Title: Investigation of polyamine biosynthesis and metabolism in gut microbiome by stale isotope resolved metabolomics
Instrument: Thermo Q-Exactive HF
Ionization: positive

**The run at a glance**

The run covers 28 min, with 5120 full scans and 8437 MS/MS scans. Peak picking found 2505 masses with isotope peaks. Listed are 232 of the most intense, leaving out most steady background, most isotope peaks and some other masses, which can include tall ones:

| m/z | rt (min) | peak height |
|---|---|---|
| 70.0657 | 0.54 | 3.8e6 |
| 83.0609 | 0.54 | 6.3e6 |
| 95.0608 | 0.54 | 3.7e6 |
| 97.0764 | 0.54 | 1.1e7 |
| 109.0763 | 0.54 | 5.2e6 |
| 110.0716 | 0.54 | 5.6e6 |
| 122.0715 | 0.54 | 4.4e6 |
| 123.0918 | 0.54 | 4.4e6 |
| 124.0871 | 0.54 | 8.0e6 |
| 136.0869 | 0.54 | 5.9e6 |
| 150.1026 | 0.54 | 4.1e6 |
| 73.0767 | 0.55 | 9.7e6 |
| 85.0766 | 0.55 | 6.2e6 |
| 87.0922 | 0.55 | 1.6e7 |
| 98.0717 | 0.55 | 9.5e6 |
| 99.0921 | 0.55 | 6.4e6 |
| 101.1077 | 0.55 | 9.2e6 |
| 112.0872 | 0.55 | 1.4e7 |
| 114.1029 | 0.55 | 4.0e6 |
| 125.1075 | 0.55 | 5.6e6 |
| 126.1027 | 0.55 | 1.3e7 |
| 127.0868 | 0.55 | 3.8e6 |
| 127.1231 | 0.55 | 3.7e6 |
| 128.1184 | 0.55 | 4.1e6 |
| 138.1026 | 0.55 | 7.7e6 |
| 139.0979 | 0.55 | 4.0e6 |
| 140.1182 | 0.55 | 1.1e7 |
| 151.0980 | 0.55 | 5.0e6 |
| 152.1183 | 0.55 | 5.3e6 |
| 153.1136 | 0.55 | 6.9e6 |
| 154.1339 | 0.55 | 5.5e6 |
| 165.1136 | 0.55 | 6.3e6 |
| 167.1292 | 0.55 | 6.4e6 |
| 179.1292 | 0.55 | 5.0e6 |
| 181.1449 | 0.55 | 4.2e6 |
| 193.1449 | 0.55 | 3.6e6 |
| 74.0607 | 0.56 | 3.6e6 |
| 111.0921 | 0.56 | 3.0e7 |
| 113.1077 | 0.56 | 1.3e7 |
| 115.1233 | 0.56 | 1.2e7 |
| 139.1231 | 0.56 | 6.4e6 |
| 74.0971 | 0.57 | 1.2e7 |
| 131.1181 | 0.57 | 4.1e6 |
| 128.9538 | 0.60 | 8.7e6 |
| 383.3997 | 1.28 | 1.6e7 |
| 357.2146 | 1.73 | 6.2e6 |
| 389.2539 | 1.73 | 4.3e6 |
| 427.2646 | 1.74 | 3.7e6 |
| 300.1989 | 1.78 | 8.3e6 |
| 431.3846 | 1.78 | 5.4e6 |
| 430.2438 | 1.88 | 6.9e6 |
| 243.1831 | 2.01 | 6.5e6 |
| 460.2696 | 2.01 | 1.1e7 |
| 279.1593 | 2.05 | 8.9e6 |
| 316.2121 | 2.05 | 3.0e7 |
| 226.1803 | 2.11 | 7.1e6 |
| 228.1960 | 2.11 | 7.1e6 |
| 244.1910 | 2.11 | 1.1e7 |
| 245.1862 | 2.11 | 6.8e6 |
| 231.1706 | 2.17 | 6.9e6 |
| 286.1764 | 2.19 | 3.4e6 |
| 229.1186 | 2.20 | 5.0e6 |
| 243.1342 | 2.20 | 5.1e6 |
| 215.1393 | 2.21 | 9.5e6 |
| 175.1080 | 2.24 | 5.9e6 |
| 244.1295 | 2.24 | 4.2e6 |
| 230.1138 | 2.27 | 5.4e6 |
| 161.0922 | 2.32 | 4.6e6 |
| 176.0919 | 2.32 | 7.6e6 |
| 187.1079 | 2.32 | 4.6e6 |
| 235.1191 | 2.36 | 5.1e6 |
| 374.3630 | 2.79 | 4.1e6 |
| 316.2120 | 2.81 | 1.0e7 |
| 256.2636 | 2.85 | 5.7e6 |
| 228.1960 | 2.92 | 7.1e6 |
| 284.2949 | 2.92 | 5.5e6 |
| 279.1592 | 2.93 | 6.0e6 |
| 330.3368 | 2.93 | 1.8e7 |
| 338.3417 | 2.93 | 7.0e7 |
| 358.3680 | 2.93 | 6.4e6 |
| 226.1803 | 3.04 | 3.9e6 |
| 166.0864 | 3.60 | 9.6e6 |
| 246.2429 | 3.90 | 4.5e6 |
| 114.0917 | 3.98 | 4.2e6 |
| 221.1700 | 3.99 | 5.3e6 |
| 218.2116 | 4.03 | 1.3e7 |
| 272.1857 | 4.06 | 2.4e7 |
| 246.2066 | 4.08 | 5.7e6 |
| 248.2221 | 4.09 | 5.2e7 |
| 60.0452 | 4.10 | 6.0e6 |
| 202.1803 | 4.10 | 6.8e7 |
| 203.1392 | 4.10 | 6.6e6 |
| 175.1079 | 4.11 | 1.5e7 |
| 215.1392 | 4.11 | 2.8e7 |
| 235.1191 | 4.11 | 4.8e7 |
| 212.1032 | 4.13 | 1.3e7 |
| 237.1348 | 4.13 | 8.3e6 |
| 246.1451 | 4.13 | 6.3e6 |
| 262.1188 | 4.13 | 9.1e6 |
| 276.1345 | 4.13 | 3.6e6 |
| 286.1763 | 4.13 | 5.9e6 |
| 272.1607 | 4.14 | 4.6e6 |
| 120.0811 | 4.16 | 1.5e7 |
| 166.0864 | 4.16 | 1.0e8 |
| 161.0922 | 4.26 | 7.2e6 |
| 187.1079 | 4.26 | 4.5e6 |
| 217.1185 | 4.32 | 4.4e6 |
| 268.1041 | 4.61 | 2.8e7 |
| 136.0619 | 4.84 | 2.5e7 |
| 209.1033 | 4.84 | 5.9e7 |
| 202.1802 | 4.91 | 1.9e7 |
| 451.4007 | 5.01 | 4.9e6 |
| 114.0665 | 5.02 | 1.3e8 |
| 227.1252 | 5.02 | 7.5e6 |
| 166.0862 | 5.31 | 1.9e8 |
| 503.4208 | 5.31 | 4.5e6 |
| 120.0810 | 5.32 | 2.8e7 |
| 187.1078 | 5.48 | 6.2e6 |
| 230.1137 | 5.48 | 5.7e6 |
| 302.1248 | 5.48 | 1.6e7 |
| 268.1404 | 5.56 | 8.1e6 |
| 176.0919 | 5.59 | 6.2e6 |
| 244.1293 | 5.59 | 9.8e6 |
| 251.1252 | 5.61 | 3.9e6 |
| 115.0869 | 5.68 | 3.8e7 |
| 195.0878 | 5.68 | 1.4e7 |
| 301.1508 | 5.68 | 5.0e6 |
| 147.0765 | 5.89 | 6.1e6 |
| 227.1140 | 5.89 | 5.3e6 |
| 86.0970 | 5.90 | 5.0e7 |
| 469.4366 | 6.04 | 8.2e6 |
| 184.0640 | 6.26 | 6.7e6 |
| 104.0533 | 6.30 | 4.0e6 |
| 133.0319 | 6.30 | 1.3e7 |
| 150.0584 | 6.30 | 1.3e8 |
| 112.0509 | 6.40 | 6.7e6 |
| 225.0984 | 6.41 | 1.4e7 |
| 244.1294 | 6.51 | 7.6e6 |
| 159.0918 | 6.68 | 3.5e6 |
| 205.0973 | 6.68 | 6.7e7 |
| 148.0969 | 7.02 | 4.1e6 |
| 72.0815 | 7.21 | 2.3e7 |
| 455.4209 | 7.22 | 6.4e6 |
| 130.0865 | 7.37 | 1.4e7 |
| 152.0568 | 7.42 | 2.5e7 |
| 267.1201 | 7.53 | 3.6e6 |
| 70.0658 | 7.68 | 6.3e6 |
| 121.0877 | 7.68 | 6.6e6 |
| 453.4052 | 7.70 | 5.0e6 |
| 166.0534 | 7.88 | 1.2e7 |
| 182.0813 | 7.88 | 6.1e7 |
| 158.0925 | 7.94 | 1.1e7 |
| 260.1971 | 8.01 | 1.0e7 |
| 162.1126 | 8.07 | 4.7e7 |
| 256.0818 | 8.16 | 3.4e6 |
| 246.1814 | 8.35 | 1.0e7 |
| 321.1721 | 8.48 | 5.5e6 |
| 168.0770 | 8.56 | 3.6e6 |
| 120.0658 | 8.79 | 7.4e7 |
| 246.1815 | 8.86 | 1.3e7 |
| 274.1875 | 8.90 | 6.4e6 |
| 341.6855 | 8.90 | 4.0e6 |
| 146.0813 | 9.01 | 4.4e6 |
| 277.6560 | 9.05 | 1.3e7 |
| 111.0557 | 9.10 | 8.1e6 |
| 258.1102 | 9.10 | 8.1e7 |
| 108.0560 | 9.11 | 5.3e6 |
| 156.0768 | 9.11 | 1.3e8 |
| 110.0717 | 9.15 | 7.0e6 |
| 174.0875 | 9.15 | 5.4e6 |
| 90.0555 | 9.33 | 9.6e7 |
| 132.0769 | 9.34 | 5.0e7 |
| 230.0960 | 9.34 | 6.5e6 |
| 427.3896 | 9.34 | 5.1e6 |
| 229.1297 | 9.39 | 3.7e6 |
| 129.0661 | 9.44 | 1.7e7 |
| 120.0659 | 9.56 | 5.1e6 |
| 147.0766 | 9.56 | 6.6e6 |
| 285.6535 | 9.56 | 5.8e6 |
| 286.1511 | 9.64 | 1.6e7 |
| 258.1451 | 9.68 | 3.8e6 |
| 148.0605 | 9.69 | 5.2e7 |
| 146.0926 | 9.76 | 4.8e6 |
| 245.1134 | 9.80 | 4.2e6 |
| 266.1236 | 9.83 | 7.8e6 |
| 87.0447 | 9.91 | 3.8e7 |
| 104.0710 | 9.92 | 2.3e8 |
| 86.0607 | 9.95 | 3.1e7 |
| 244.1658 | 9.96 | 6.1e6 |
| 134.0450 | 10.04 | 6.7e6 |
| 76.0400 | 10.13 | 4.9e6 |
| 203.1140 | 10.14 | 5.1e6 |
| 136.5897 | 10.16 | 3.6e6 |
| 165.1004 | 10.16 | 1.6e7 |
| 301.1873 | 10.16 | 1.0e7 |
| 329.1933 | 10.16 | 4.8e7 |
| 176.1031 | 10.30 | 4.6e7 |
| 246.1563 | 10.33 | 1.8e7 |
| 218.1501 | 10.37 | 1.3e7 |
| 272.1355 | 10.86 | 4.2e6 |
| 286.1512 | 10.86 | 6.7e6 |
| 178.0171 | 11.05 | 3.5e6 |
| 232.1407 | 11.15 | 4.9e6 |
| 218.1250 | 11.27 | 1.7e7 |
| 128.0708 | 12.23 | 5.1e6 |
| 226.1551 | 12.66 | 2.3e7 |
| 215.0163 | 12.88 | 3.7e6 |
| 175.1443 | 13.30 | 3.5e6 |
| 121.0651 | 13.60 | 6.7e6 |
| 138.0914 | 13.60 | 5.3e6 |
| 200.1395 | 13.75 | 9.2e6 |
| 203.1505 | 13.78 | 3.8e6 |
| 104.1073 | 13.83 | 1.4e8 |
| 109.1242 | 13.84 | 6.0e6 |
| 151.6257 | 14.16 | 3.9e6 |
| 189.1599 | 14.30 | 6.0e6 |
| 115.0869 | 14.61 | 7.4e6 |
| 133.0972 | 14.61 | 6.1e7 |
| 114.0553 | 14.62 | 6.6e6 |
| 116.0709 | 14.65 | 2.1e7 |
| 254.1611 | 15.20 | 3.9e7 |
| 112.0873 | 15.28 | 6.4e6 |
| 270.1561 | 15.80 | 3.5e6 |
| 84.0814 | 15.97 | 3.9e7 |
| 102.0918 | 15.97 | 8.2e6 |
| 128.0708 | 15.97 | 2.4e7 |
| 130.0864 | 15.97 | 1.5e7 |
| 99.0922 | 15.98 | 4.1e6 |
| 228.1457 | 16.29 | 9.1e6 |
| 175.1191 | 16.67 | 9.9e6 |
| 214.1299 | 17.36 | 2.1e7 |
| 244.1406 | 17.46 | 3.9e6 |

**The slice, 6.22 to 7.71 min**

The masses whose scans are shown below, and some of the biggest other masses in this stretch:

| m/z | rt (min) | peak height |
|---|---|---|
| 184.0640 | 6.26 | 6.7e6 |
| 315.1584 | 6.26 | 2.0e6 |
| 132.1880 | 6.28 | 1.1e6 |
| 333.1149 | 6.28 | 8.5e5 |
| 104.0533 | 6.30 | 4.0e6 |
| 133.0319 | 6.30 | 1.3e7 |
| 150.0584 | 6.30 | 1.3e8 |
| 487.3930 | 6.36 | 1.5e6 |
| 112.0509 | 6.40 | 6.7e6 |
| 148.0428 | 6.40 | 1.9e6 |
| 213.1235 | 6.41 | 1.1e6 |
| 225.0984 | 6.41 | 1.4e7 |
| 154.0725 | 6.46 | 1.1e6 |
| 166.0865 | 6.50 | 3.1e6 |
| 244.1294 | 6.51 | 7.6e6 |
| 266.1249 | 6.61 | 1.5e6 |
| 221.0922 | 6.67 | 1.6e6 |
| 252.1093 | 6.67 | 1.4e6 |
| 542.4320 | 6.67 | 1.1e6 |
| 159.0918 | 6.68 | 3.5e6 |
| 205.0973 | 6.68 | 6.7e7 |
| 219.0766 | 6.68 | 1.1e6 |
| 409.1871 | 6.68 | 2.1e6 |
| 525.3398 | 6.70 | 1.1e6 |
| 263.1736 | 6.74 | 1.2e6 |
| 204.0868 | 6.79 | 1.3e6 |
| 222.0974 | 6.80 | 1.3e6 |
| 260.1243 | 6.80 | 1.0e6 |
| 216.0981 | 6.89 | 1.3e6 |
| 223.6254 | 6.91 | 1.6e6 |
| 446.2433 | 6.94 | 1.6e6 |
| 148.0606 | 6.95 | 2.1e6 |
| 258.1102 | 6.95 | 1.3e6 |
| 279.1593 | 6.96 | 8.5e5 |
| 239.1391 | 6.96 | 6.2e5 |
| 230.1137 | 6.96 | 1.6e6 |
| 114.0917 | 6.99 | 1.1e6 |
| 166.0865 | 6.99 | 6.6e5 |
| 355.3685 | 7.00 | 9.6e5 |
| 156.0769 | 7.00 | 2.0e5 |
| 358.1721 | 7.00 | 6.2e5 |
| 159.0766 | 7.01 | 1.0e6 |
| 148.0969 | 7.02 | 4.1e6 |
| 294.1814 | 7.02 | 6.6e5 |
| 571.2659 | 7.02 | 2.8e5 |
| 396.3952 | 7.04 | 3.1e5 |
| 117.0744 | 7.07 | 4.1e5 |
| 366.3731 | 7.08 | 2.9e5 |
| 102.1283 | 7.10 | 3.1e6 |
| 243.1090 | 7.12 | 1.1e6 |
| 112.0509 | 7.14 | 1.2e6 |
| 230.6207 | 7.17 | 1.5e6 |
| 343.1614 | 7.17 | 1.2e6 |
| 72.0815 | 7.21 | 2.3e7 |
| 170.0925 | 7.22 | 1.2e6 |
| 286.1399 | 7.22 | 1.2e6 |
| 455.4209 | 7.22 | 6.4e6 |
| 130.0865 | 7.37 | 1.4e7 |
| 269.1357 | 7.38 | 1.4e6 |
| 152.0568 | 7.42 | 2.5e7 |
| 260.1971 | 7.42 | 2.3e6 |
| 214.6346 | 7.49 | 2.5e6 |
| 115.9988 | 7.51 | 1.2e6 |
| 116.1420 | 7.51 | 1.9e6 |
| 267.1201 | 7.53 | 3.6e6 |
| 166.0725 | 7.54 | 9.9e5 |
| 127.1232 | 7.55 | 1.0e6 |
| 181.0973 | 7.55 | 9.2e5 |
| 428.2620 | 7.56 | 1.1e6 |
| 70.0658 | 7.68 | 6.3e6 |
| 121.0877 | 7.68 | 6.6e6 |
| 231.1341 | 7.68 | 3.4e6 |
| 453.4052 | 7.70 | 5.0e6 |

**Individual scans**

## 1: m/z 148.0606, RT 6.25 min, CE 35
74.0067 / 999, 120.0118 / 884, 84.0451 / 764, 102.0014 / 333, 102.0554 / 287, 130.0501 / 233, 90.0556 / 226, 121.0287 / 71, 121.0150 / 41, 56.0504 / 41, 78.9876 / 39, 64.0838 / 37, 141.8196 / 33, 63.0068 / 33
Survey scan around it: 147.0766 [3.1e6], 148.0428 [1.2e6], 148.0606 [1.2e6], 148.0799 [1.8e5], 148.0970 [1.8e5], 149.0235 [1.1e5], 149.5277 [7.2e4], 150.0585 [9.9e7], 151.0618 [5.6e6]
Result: C5H10NO4+; most likely C5H9NO4 as [M+H]+. No structure assigned. The spectrum may be mixed.

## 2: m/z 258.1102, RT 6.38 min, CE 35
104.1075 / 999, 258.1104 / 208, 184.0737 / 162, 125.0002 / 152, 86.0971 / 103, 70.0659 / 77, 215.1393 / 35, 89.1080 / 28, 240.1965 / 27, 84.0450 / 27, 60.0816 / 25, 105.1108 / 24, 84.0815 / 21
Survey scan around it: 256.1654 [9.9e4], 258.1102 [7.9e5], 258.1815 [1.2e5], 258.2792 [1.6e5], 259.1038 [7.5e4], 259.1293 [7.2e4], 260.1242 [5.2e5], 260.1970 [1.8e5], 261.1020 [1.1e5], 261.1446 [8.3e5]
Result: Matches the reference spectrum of Glycero-3-phosphocholine. Formula C8H20NO6P, ion [M+H]+, structure C[N+](C)(C)CCOP(=O)([O-])OCC(O)CO. Compound class: Glycerophospholipids.
Peaks:
  258.1104 precursor
  184.0737 C5H15NO4P+
  125.0002 C2H6O4P+
  104.1075 C5H14NO+
  86.0971 C5H12N+
  60.0816 C3H10N+

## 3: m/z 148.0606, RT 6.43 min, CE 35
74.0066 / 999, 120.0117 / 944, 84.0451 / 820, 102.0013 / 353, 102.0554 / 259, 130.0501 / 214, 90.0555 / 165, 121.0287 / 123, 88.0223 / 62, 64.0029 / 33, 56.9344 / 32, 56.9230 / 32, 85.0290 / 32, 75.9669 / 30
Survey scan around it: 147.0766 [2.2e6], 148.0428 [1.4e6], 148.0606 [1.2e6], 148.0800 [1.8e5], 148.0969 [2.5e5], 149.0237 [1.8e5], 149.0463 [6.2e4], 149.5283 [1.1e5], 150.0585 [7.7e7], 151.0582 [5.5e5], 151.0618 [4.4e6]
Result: Ion formula C5H10NO4+; adduct and structure open. The spectrum may be mixed.

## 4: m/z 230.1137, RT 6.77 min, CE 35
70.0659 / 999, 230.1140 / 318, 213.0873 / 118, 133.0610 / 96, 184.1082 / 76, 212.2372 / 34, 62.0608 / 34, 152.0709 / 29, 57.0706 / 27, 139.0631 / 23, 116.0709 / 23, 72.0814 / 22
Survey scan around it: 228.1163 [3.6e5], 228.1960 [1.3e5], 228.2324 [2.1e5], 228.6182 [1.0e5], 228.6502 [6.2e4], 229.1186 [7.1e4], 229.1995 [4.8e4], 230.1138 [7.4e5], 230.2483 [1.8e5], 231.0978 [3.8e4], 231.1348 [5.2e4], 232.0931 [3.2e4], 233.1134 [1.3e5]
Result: Tentatively prolylasparagine, NC(=O)CC(NC(=O)C1CCCN1)C(=O)O or a related isomer (C9H15N3O4, [M+H]+). Likely class: Peptidomimetics.
Peaks:
  230.1140 precursor
  213.0873 C9H13N2O4+
  184.1082 C8H14N3O2+
  133.0610 C4H9N2O3+
  70.0659 C4H8N+

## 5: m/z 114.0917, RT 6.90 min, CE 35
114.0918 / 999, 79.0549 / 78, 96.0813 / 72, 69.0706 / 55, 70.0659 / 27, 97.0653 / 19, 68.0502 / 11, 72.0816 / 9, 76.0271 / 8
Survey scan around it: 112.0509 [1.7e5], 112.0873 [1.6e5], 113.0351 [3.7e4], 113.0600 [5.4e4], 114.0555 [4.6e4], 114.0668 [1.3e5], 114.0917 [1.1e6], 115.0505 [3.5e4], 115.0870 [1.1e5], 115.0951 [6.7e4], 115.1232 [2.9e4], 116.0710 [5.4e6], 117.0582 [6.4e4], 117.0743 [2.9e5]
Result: Ion formula C6H12NO+; adduct and structure open.
Peaks:
  114.0918 precursor
  97.0653 C6H9O+
  96.0813 C6H10N+
  79.0549 C6H7+
  72.0816 C4H10N+
  70.0659 C4H8N+
  69.0706 C5H9+
  68.0502 C4H6N+

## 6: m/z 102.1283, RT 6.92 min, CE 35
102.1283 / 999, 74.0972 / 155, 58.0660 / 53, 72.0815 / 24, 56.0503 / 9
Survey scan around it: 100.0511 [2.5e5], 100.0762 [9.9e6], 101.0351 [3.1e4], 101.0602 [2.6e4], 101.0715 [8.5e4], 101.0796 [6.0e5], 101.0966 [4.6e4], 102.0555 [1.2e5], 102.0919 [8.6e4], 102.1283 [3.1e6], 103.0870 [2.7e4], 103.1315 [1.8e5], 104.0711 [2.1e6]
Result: [M+H]+ of C6H15N; best candidate, uncertain: Triethylamine, CCN(CC)CC. Likely class: Organonitrogen compounds.
Structure candidates for C6H15N [M+H]+, most likely first:
  Triethylamine, CCN(CC)CC (0.55)
  not listed (0.45)
Peaks:
  102.1283 precursor
  74.0972 C4H12N+
  72.0815 C4H10N+
  58.0660 C3H8N+

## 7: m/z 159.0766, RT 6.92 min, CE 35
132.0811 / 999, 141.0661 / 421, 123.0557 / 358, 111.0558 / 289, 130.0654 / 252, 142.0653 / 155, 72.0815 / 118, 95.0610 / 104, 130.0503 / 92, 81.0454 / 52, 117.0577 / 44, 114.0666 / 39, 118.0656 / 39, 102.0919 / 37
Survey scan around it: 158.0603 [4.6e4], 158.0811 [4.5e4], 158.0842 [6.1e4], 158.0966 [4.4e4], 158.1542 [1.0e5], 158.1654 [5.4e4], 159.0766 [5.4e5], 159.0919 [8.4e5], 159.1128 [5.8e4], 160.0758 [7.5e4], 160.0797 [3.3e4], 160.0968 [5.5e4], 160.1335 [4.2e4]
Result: Ion formula C6H11N2O3+; adduct and structure open. The spectrum may be mixed.

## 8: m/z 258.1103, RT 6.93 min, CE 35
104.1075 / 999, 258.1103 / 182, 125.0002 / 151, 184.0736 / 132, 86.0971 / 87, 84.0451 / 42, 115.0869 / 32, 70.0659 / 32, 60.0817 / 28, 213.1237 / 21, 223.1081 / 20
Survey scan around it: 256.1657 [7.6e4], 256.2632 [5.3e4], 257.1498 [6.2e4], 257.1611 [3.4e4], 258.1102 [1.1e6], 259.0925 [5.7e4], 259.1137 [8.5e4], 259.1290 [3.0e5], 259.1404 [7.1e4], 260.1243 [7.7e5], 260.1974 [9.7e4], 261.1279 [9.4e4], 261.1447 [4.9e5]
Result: Glycero-3-phosphocholine, C8H21NO6P, [M]+, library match (level 2). SMILES C[N+](C)(C)CCOP(=O)(O)OCC(O)CO Regioisomers cannot be ruled out by MS2. Class: Glycerophospholipids.
Peaks:
  258.1103 precursor
  184.0736 C5H15NO4P+
  125.0002 C2H6O4P+
  104.1075 C5H14NO+
  86.0971 C5H12N+
  60.0817 C3H10N+

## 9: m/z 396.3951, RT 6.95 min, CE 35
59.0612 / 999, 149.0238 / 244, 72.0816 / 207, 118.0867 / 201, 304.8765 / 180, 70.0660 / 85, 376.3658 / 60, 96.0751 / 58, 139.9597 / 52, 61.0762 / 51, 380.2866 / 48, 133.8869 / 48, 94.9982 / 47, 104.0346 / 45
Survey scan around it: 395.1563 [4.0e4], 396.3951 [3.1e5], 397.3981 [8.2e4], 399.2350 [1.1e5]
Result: Tentative composition C24H50N3O+. Another ion of the same compound would help confirm this.
Peaks:
  72.0816 C4H10N+
  70.0660 C4H8N+
  61.0762 C2H9N2+
  59.0612 C2H7N2+

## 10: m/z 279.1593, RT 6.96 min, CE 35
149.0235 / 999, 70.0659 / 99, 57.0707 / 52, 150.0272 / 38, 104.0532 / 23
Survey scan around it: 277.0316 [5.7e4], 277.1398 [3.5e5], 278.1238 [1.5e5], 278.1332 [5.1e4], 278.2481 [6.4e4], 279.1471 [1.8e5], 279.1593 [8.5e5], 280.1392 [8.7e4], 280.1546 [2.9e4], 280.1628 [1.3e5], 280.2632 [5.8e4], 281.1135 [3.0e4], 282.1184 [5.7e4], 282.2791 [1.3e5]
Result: C16H23O4+; most likely C16H22O4 as [M+H]+. No structure assigned. Likely class: Benzene and substituted derivatives. A better scan would help confirm this.
Structure candidates for C16H22O4 [M+H]+, most likely first:
  Dibutyl phthalate, CCCCOC(=O)c1ccccc1C(=O)OCCCC (0.39)
  Diisobutyl phthalate, CC(C)COC(=O)c1ccccc1C(=O)OCC(C)C (0.13)
  MEHP, CCCCC(CC)COC(=O)c1ccccc1C(=O)O (0.05)
  Octyl hydrogen phthalate, CCCCCCCCOC(=O)c1ccccc1C(=O)O (0.04)
  not listed (0.39)
Peaks:
  149.0235 C8H5O3+
  57.0707 C4H9+

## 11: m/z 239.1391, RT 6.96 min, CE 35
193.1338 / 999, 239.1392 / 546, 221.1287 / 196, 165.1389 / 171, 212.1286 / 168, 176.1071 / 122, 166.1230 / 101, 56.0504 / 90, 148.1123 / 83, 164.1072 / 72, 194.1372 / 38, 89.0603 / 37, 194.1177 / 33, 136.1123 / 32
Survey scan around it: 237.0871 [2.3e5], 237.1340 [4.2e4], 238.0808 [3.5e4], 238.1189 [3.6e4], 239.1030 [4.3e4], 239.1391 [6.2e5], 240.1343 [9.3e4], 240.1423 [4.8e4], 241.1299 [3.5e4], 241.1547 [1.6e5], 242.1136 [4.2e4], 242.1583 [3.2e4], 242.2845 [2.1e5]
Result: Ion formula C12H19N2O3+; adduct and structure open. Likely class: Carboxylic acids and derivatives.
Peaks:
  239.1392 precursor
  221.1287 C12H17N2O2+
  212.1286 C11H18NO3+
  193.1338 C11H17N2O+
  176.1071 C11H14NO+
  166.1230 C10H16NO+
  165.1389 C10H17N2+
  164.1072 C10H14NO+
  148.1123 C10H14N+
  56.0504 C3H6N+

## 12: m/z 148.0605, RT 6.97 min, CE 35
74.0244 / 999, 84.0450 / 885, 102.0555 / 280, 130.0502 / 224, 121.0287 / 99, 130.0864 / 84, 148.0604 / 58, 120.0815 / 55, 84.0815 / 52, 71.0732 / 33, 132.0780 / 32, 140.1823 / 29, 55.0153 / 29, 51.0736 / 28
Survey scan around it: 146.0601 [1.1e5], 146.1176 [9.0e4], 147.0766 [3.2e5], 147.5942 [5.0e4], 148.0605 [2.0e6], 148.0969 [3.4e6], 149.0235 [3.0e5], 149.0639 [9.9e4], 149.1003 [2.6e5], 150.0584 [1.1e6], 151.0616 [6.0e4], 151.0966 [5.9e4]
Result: C5H10NO4+; most likely C5H9NO4 as [M+H]+. No structure assigned. Likely class: Carboxylic acids and derivatives.
Structure candidates for C5H9NO4 [M+H]+, most likely first:
  threo-beta-Methylaspartic acid, CC(C(=O)O)C(N)C(=O)O (0.46)
  5-Hydroxy-4-oxo-norvaline, NC(CC(=O)CO)C(=O)O (0.22)
  2-amino-4-hydroxy-3-oxopentanoic acid, CC(O)C(=O)C(N)C(=O)O (0.11)
  COC(=O)CC(N)C(=O)O (0.10)
  not listed (0.11)
Peaks:
  148.0604 precursor
  130.0502 C5H8NO3+
  102.0555 C4H8NO2+
  84.0450 C4H6NO+
  74.0244 C2H4NO2+

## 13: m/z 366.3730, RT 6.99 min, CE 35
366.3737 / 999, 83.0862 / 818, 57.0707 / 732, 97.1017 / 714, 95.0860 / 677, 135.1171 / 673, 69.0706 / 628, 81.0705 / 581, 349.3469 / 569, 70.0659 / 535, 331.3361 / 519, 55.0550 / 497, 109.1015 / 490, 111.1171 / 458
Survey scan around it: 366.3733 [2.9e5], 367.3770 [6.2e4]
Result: C24H48NO+; most likely C24H47NO as [M+H]+. No structure assigned. Likely class: Fatty Acyls.
Peaks:
  366.3737 precursor
  349.3469 C24H45O+
  135.1171 C10H15+
  111.1171 C8H15+
  109.1015 C8H13+
  97.1017 C7H13+
  95.0860 C7H11+
  83.0862 C6H11+
  81.0705 C6H9+
  70.0659 C4H8N+
  69.0706 C5H9+
  57.0707 C4H9+
  55.0550 C4H7+

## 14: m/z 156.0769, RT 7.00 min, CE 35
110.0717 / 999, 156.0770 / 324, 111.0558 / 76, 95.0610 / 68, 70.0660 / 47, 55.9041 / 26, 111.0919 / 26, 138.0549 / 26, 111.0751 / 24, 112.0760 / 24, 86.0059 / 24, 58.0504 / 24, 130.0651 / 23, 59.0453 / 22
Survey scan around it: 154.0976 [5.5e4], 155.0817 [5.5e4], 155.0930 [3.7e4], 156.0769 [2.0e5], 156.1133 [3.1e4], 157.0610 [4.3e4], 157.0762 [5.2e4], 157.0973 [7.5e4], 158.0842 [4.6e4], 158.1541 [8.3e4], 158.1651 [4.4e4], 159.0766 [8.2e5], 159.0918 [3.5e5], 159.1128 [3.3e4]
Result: Likely histidine, NC(Cc1c[nH]cn1)C(=O)O or a close isomer (C6H9N3O2, [M+H]+). Likely class: Carboxylic acids and derivatives.
Structure candidates for C6H9N3O2 [M+H]+, most likely first:
  histidine, NC(Cc1c[nH]cn1)C(=O)O (0.44)
  not listed (0.56)
Peaks:
  156.0770 precursor
  111.0558 C5H7N2O+
  110.0717 C5H8N3+
  95.0610 C5H7N2+
  70.0660 C4H8N+

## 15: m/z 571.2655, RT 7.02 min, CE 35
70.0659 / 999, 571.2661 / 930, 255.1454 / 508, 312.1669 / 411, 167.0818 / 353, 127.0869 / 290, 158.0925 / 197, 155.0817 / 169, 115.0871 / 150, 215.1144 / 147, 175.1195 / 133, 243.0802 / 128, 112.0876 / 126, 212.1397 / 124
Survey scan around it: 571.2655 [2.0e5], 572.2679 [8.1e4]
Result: C23H39N8O7S+; most likely C23H38N8O7S as [M+H]+. No structure assigned.
Structure candidates for C23H38N8O7S [M+H]+, most likely first:
  CSCCC(NC(=O)C1CCC(=O)N1)C(=O)NCC(=O)N1CCCC1C(=O)NC(CCCNC(=N)N)C(=O)O (in silico) (0.11)
  not listed (0.89)
Peaks:
  571.2661 precursor
  215.1144 C8H15N4O3+
  212.1397 C10H18N3O2+
  175.1195 C6H15N4O2+
  167.0818 C8H11N2O2+
  158.0925 C6H12N3O2+
  155.0817 C7H11N2O2+
  127.0869 C6H11N2O+
  115.0871 C5H11N2O+
  112.0876 C5H10N3+
  70.0659 C4H8N+

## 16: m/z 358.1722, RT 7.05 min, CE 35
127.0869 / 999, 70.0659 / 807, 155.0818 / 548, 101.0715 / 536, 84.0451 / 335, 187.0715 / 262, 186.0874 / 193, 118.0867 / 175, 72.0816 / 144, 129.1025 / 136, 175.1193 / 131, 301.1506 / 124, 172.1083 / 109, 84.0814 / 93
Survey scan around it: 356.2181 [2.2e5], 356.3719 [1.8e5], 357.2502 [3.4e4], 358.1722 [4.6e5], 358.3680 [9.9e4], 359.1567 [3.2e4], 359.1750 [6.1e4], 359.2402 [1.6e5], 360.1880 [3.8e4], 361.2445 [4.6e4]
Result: C14H24N5O6+; most likely C14H23N5O6 as [M+H]+. No structure assigned.
Structure candidates for C14H23N5O6 [M+H]+, most likely first:
  NCC(=O)N1CCCC1C(=O)NC(CCC(N)=O)C(=O)NCC(=O)O (in silico) (0.18)
  not listed (0.82)
Peaks:
  187.0715 C7H11N2O4+
  186.0874 C7H12N3O3+
  175.1193 C6H15N4O2+
  172.1083 C7H14N3O2+
  155.0818 C7H11N2O2+
  129.1025 C6H13N2O+
  127.0869 C6H11N2O+
  118.0867 C5H12NO2+
  101.0715 C4H9N2O+
  84.0814 C5H10N+
  84.0451 C4H6NO+
  72.0816 C4H10N+
  70.0659 C4H8N+

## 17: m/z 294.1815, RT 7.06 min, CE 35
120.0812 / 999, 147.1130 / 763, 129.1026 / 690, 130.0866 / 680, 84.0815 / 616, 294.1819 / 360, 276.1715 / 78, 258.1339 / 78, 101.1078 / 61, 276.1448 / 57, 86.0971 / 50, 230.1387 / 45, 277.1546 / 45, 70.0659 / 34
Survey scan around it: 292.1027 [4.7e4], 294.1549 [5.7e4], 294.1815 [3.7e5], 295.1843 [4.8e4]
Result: Likely phenylalanyllysine, NCCCCC(NC(=O)C(N)Cc1ccccc1)C(=O)O or a close isomer (C15H23N3O3, [M+H]+). Likely class: Carboxylic acids and derivatives.
Peaks:
  294.1819 precursor
  276.1715 C15H22N3O2+
  147.1130 C6H15N2O2+
  130.0866 C6H12NO2+
  129.1026 C6H13N2O+
  120.0812 C8H10N+
  101.1078 C5H13N2+
  86.0971 C5H12N+
  84.0815 C5H10N+

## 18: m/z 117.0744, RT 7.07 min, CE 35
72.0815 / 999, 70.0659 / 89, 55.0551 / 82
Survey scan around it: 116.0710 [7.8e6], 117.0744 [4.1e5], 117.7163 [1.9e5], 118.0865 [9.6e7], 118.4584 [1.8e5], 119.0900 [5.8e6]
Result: Tentative composition C5H10NO2+. The selected precursor is its M+1 isotope peak.

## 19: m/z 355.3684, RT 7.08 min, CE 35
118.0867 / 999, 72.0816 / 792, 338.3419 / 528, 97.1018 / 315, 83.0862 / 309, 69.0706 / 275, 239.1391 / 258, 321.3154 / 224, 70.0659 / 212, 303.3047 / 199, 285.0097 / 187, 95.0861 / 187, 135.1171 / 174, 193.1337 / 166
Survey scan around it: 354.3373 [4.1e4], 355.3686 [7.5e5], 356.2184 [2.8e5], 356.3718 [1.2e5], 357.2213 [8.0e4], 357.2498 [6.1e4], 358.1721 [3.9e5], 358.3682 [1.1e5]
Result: C22H47N2O+; most likely C22H46N2O as [M+H]+. No structure assigned.
Peaks:
  338.3419 C22H44NO+
  135.1171 C10H15+
  97.1018 C7H13+
  95.0861 C7H11+
  83.0862 C6H11+
  72.0816 C4H10N+
  70.0659 C4H8N+
  69.0706 C5H9+

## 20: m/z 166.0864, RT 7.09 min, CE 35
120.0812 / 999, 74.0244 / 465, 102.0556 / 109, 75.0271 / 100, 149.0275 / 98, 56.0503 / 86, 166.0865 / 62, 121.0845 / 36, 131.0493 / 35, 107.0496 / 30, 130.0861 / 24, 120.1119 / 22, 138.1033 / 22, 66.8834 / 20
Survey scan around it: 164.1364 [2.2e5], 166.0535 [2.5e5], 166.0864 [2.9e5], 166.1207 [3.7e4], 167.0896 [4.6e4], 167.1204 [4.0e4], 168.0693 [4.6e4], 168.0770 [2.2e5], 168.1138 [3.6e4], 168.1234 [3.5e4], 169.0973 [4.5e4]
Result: C9H12NO2+; most likely C9H11NO2 as [M+H]+. No structure assigned. A better scan would help confirm this.
Structure candidates for C9H11NO2 [M+H]+, most likely first:
  Phenylalanine, NC(Cc1ccccc1)C(=O)O (0.26)
  not listed (0.74)
Peaks:
  166.0865 precursor
  120.0812 C8H10N+
  102.0556 C4H8NO2+
  74.0244 C2H4NO2+
  56.0503 C3H6N+

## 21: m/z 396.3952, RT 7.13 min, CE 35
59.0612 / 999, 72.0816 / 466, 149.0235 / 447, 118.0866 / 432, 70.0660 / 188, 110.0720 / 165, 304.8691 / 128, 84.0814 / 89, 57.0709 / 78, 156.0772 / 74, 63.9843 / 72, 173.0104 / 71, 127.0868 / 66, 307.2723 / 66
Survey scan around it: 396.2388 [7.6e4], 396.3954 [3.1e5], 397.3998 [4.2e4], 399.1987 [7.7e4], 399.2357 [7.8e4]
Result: Tentative composition C24H50N3O+. Another ion of the same compound would help confirm this.
Peaks:
  127.0868 C6H11N2O+
  110.0720 C5H8N3+
  84.0814 C5H10N+
  72.0816 C4H10N+
  70.0660 C4H8N+
  59.0612 C2H7N2+
  57.0709 C4H9+

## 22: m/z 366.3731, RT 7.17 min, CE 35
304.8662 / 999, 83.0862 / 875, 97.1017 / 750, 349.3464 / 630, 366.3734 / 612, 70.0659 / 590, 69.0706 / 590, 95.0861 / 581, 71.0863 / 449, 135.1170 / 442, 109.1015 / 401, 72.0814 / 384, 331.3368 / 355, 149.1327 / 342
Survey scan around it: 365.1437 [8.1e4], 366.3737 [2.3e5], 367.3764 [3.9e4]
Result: Tentative composition C24H48NO+.
Peaks:
  366.3734 precursor
  331.3368 C24H43+
  149.1327 C11H17+
  135.1170 C10H15+
  109.1015 C8H13+
  97.1017 C7H13+
  95.0861 C7H11+
  83.0862 C6H11+
  72.0814 C4H10N+
  71.0863 C5H11+
  70.0659 C4H8N+
  69.0706 C5H9+

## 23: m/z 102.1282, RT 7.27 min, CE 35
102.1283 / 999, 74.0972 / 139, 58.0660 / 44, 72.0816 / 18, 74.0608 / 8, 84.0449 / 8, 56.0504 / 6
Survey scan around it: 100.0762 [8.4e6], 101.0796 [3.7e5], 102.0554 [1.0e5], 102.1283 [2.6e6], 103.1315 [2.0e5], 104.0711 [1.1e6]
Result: [M+H]+ of C6H15N; best candidate, uncertain: Triethylamine, CCN(CC)CC. Likely class: Organonitrogen compounds.
Structure candidates for C6H15N [M+H]+, most likely first:
  Triethylamine, CCN(CC)CC (0.55)
  not listed (0.45)
Peaks:
  102.1283 precursor
  74.0972 C4H12N+
  72.0816 C4H10N+
  58.0660 C3H8N+

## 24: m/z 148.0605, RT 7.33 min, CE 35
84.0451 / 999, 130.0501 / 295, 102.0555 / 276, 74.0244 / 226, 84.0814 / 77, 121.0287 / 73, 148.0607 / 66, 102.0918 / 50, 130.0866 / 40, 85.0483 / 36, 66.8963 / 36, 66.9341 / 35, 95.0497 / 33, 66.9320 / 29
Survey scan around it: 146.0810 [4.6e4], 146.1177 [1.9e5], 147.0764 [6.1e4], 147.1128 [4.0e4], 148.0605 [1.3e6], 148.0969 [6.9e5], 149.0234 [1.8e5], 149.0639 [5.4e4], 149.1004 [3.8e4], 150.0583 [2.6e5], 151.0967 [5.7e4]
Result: [M+H]+ of C5H9NO4, probably glutamic acid, NC(CCC(=O)O)C(=O)O. Likely class: Carboxylic acids and derivatives.
Structure candidates for C5H9NO4 [M+H]+, most likely first:
  glutamic acid, NC(CCC(=O)O)C(=O)O (0.73)
  not listed (0.27)
Peaks:
  148.0607 precursor
  130.0501 C5H8NO3+
  102.0555 C4H8NO2+
  84.0451 C4H6NO+
  74.0244 C2H4NO2+

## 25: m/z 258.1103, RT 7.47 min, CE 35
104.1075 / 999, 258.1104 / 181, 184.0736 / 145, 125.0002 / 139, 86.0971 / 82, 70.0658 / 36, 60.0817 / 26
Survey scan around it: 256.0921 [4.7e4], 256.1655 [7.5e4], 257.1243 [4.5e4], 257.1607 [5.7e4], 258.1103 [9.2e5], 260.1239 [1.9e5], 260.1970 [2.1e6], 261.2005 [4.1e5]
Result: Level 2: Glycero-3-phosphocholine | C8H21NO6P | [M]+ | C[N+](C)(C)CCOP(=O)(O)OCC(O)CO. (Lipids and lipid-like molecules / Glycerophospholipids).
Peaks:
  258.1104 precursor
  184.0736 C5H15NO4P+
  125.0002 C2H6O4P+
  104.1075 C5H14NO+
  86.0971 C5H12N+
  60.0817 C3H10N+

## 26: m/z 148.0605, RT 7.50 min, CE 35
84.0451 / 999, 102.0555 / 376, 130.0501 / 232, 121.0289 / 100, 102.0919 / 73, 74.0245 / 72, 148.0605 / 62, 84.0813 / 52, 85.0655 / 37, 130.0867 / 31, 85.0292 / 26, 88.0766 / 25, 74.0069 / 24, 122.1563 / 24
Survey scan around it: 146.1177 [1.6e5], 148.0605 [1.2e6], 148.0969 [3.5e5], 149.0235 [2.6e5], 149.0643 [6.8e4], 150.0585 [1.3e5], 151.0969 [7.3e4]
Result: [M+H]+ of C5H9NO4, probably glutamic acid, NC(CCC(=O)O)C(=O)O. Likely class: Carboxylic acids and derivatives.
Structure candidates for C5H9NO4 [M+H]+, most likely first:
  glutamic acid, NC(CCC(=O)O)C(=O)O (0.74)
  not listed (0.26)
Peaks:
  148.0605 precursor
  130.0501 C5H8NO3+
  102.0555 C4H8NO2+
  84.0451 C4H6NO+
  74.0245 C2H4NO2+

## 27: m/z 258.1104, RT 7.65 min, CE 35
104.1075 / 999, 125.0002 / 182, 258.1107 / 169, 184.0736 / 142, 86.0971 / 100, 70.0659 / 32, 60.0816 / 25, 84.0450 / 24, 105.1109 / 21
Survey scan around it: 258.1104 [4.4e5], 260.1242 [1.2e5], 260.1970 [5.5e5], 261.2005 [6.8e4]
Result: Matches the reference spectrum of Glycero-3-phosphocholine. Formula C8H20NO6P, ion [M+H]+, structure C[N+](C)(C)CCOP(=O)([O-])OCC(O)CO. Compound class: Glycerophospholipids.
Peaks:
  258.1107 precursor
  184.0736 C5H15NO4P+
  125.0002 C2H6O4P+
  104.1075 C5H14NO+
  86.0971 C5H12N+
  60.0816 C3H10N+

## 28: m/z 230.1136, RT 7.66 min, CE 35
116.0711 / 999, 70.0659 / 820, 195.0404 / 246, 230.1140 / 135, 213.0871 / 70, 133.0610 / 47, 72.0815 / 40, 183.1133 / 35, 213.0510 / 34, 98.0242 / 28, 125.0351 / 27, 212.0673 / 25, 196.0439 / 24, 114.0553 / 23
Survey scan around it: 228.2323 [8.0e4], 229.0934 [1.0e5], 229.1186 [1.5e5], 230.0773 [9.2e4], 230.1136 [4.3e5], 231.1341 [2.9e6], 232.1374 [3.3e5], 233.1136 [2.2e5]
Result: C9H16N3O4+; most likely C9H15N3O4 as [M+H]+. No structure assigned. Likely class: Carboxylic acids and derivatives.
Structure candidates for C9H15N3O4 [M+H]+, most likely first:
  prolylasparagine, NC(=O)CC(NC(=O)C1CCCN1)C(=O)O (0.16)
  not listed (0.84)
Peaks:
  230.1140 precursor
  213.0871 C9H13N2O4+
  133.0610 C4H9N2O3+
  116.0711 C5H10NO2+
  72.0815 C4H10N+
  70.0659 C4H8N+

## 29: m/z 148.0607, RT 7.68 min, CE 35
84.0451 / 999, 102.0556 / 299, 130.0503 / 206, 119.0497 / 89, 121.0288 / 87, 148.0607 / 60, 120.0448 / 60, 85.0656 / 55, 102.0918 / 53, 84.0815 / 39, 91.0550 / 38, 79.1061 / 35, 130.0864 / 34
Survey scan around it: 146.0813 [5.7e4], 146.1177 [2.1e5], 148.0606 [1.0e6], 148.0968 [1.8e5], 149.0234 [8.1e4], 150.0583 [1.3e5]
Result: [M+H]+ of C5H9NO4, probably glutamic acid, NC(CCC(=O)O)C(=O)O. Likely class: Carboxylic acids and derivatives.
Structure candidates for C5H9NO4 [M+H]+, most likely first:
  glutamic acid, NC(CCC(=O)O)C(=O)O (0.74)
  not listed (0.26)
Peaks:
  148.0607 precursor
  130.0503 C5H8NO3+
  102.0556 C4H8NO2+
  84.0451 C4H6NO+

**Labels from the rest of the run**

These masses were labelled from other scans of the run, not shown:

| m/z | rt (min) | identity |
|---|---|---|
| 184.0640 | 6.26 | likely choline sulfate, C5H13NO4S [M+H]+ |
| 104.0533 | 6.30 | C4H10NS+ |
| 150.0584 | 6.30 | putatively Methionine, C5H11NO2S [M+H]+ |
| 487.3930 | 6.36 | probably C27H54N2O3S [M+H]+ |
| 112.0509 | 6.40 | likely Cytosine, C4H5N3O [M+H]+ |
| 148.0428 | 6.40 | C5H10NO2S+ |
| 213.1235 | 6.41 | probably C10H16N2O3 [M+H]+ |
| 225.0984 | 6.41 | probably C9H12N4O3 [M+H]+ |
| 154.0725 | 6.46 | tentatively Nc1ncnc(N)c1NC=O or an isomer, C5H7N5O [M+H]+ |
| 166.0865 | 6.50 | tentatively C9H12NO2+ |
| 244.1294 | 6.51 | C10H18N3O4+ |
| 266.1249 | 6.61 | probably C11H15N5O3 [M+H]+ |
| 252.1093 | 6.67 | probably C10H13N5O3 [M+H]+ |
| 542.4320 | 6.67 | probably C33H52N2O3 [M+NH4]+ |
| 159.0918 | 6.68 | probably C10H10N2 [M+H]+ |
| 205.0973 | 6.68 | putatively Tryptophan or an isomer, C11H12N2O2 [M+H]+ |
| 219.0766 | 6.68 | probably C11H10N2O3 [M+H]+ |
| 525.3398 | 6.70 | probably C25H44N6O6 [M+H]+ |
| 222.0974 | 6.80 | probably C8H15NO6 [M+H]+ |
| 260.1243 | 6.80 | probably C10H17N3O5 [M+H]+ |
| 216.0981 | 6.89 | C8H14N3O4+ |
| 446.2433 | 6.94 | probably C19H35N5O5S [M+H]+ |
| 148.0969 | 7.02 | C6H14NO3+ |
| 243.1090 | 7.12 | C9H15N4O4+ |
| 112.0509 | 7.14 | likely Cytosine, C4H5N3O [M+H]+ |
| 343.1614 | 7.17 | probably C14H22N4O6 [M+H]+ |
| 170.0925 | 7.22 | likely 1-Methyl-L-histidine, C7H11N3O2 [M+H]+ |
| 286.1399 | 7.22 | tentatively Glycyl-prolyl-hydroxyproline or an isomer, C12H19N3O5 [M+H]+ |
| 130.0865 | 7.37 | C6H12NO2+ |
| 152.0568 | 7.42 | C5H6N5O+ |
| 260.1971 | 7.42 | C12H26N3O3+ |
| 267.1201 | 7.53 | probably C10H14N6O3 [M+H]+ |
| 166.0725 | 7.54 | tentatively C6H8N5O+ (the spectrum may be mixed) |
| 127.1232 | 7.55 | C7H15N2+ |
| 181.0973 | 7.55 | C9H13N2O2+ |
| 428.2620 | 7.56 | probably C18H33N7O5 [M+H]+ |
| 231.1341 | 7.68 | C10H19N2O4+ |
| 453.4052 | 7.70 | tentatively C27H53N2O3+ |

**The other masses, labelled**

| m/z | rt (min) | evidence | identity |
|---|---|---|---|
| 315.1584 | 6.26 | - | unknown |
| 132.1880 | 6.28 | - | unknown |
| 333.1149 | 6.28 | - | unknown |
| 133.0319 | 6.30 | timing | probably [M+H-NH3]+ of the molecule that gives 150.0584 (putatively Methionine) |
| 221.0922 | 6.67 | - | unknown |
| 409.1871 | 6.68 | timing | probably [2M+H]+ of the molecule that gives 205.0973 (putatively Tryptophan or an isomer) |
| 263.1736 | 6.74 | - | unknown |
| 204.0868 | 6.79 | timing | probably [M+H-H2O]+ of the molecule that gives 222.0974 (C8H15NO6) |
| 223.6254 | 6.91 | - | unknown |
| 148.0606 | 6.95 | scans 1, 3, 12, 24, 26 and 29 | likely glutamic acid, C5H9NO4 [M+H]+ |
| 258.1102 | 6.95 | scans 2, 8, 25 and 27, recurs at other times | putatively Glycero-3-phosphocholine, C8H20NO6P [M+H]+ (perhaps background, or a peak's tail) |
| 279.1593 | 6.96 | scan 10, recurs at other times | probably C16H22O4 [M+H]+ (perhaps background, or a peak's tail) |
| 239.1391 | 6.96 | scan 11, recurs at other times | C12H19N2O3+ (perhaps background, or a peak's tail) |
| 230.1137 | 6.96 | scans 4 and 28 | tentatively prolylasparagine or an isomer, C9H15N3O4 [M+H]+ |
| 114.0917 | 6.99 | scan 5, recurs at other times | C6H12NO+ (perhaps background, or a peak's tail) |
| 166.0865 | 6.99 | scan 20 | probably C9H11NO2 [M+H]+ |
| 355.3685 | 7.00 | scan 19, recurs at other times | probably C22H46N2O [M+H]+ (perhaps background, or a peak's tail) |
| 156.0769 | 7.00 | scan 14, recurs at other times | likely histidine or an isomer, C6H9N3O2 [M+H]+ (perhaps background, or a peak's tail) |
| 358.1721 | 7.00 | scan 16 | probably C14H23N5O6 [M+H]+ |
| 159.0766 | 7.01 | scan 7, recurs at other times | probably C6H11N2O3+ (the spectrum may be mixed) (perhaps background, or a peak's tail) |
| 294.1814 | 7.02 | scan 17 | likely phenylalanyllysine or an isomer, C15H23N3O3 [M+H]+ |
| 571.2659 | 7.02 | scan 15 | probably C23H38N8O7S [M+H]+ |
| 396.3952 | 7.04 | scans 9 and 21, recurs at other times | tentatively C24H50N3O+ (perhaps background, or a peak's tail) |
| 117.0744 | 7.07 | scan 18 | perhaps an isotope peak of C5H10NO2+ |
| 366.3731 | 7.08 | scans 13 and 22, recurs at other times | probably C24H47NO [M+H]+ (perhaps background, or a peak's tail) |
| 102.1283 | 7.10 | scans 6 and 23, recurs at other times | tentatively Triethylamine, C6H15N [M+H]+, usually a lab contaminant (perhaps background, or a peak's tail) |
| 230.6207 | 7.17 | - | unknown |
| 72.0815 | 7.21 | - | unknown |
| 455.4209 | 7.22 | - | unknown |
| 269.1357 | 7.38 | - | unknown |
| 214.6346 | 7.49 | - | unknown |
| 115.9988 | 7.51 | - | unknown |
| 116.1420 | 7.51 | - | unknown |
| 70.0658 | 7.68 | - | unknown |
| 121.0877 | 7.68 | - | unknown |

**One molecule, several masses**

- At 6.30 min, 2 masses probably come from one molecule, putatively Methionine (C5H11NO2S): 150.0584 [M+H]+ and 133.0319 [M+H-NH3]+.
- At 6.68 min, 2 masses probably come from one molecule, putatively Tryptophan or an isomer (C11H12N2O2): 205.0973 [M+H]+ and 409.1871 [2M+H]+.
- At 6.80 min, 2 masses probably come from one molecule, C8H15NO6: 222.0974 [M+H]+ and 204.0868 [M+H-H2O]+.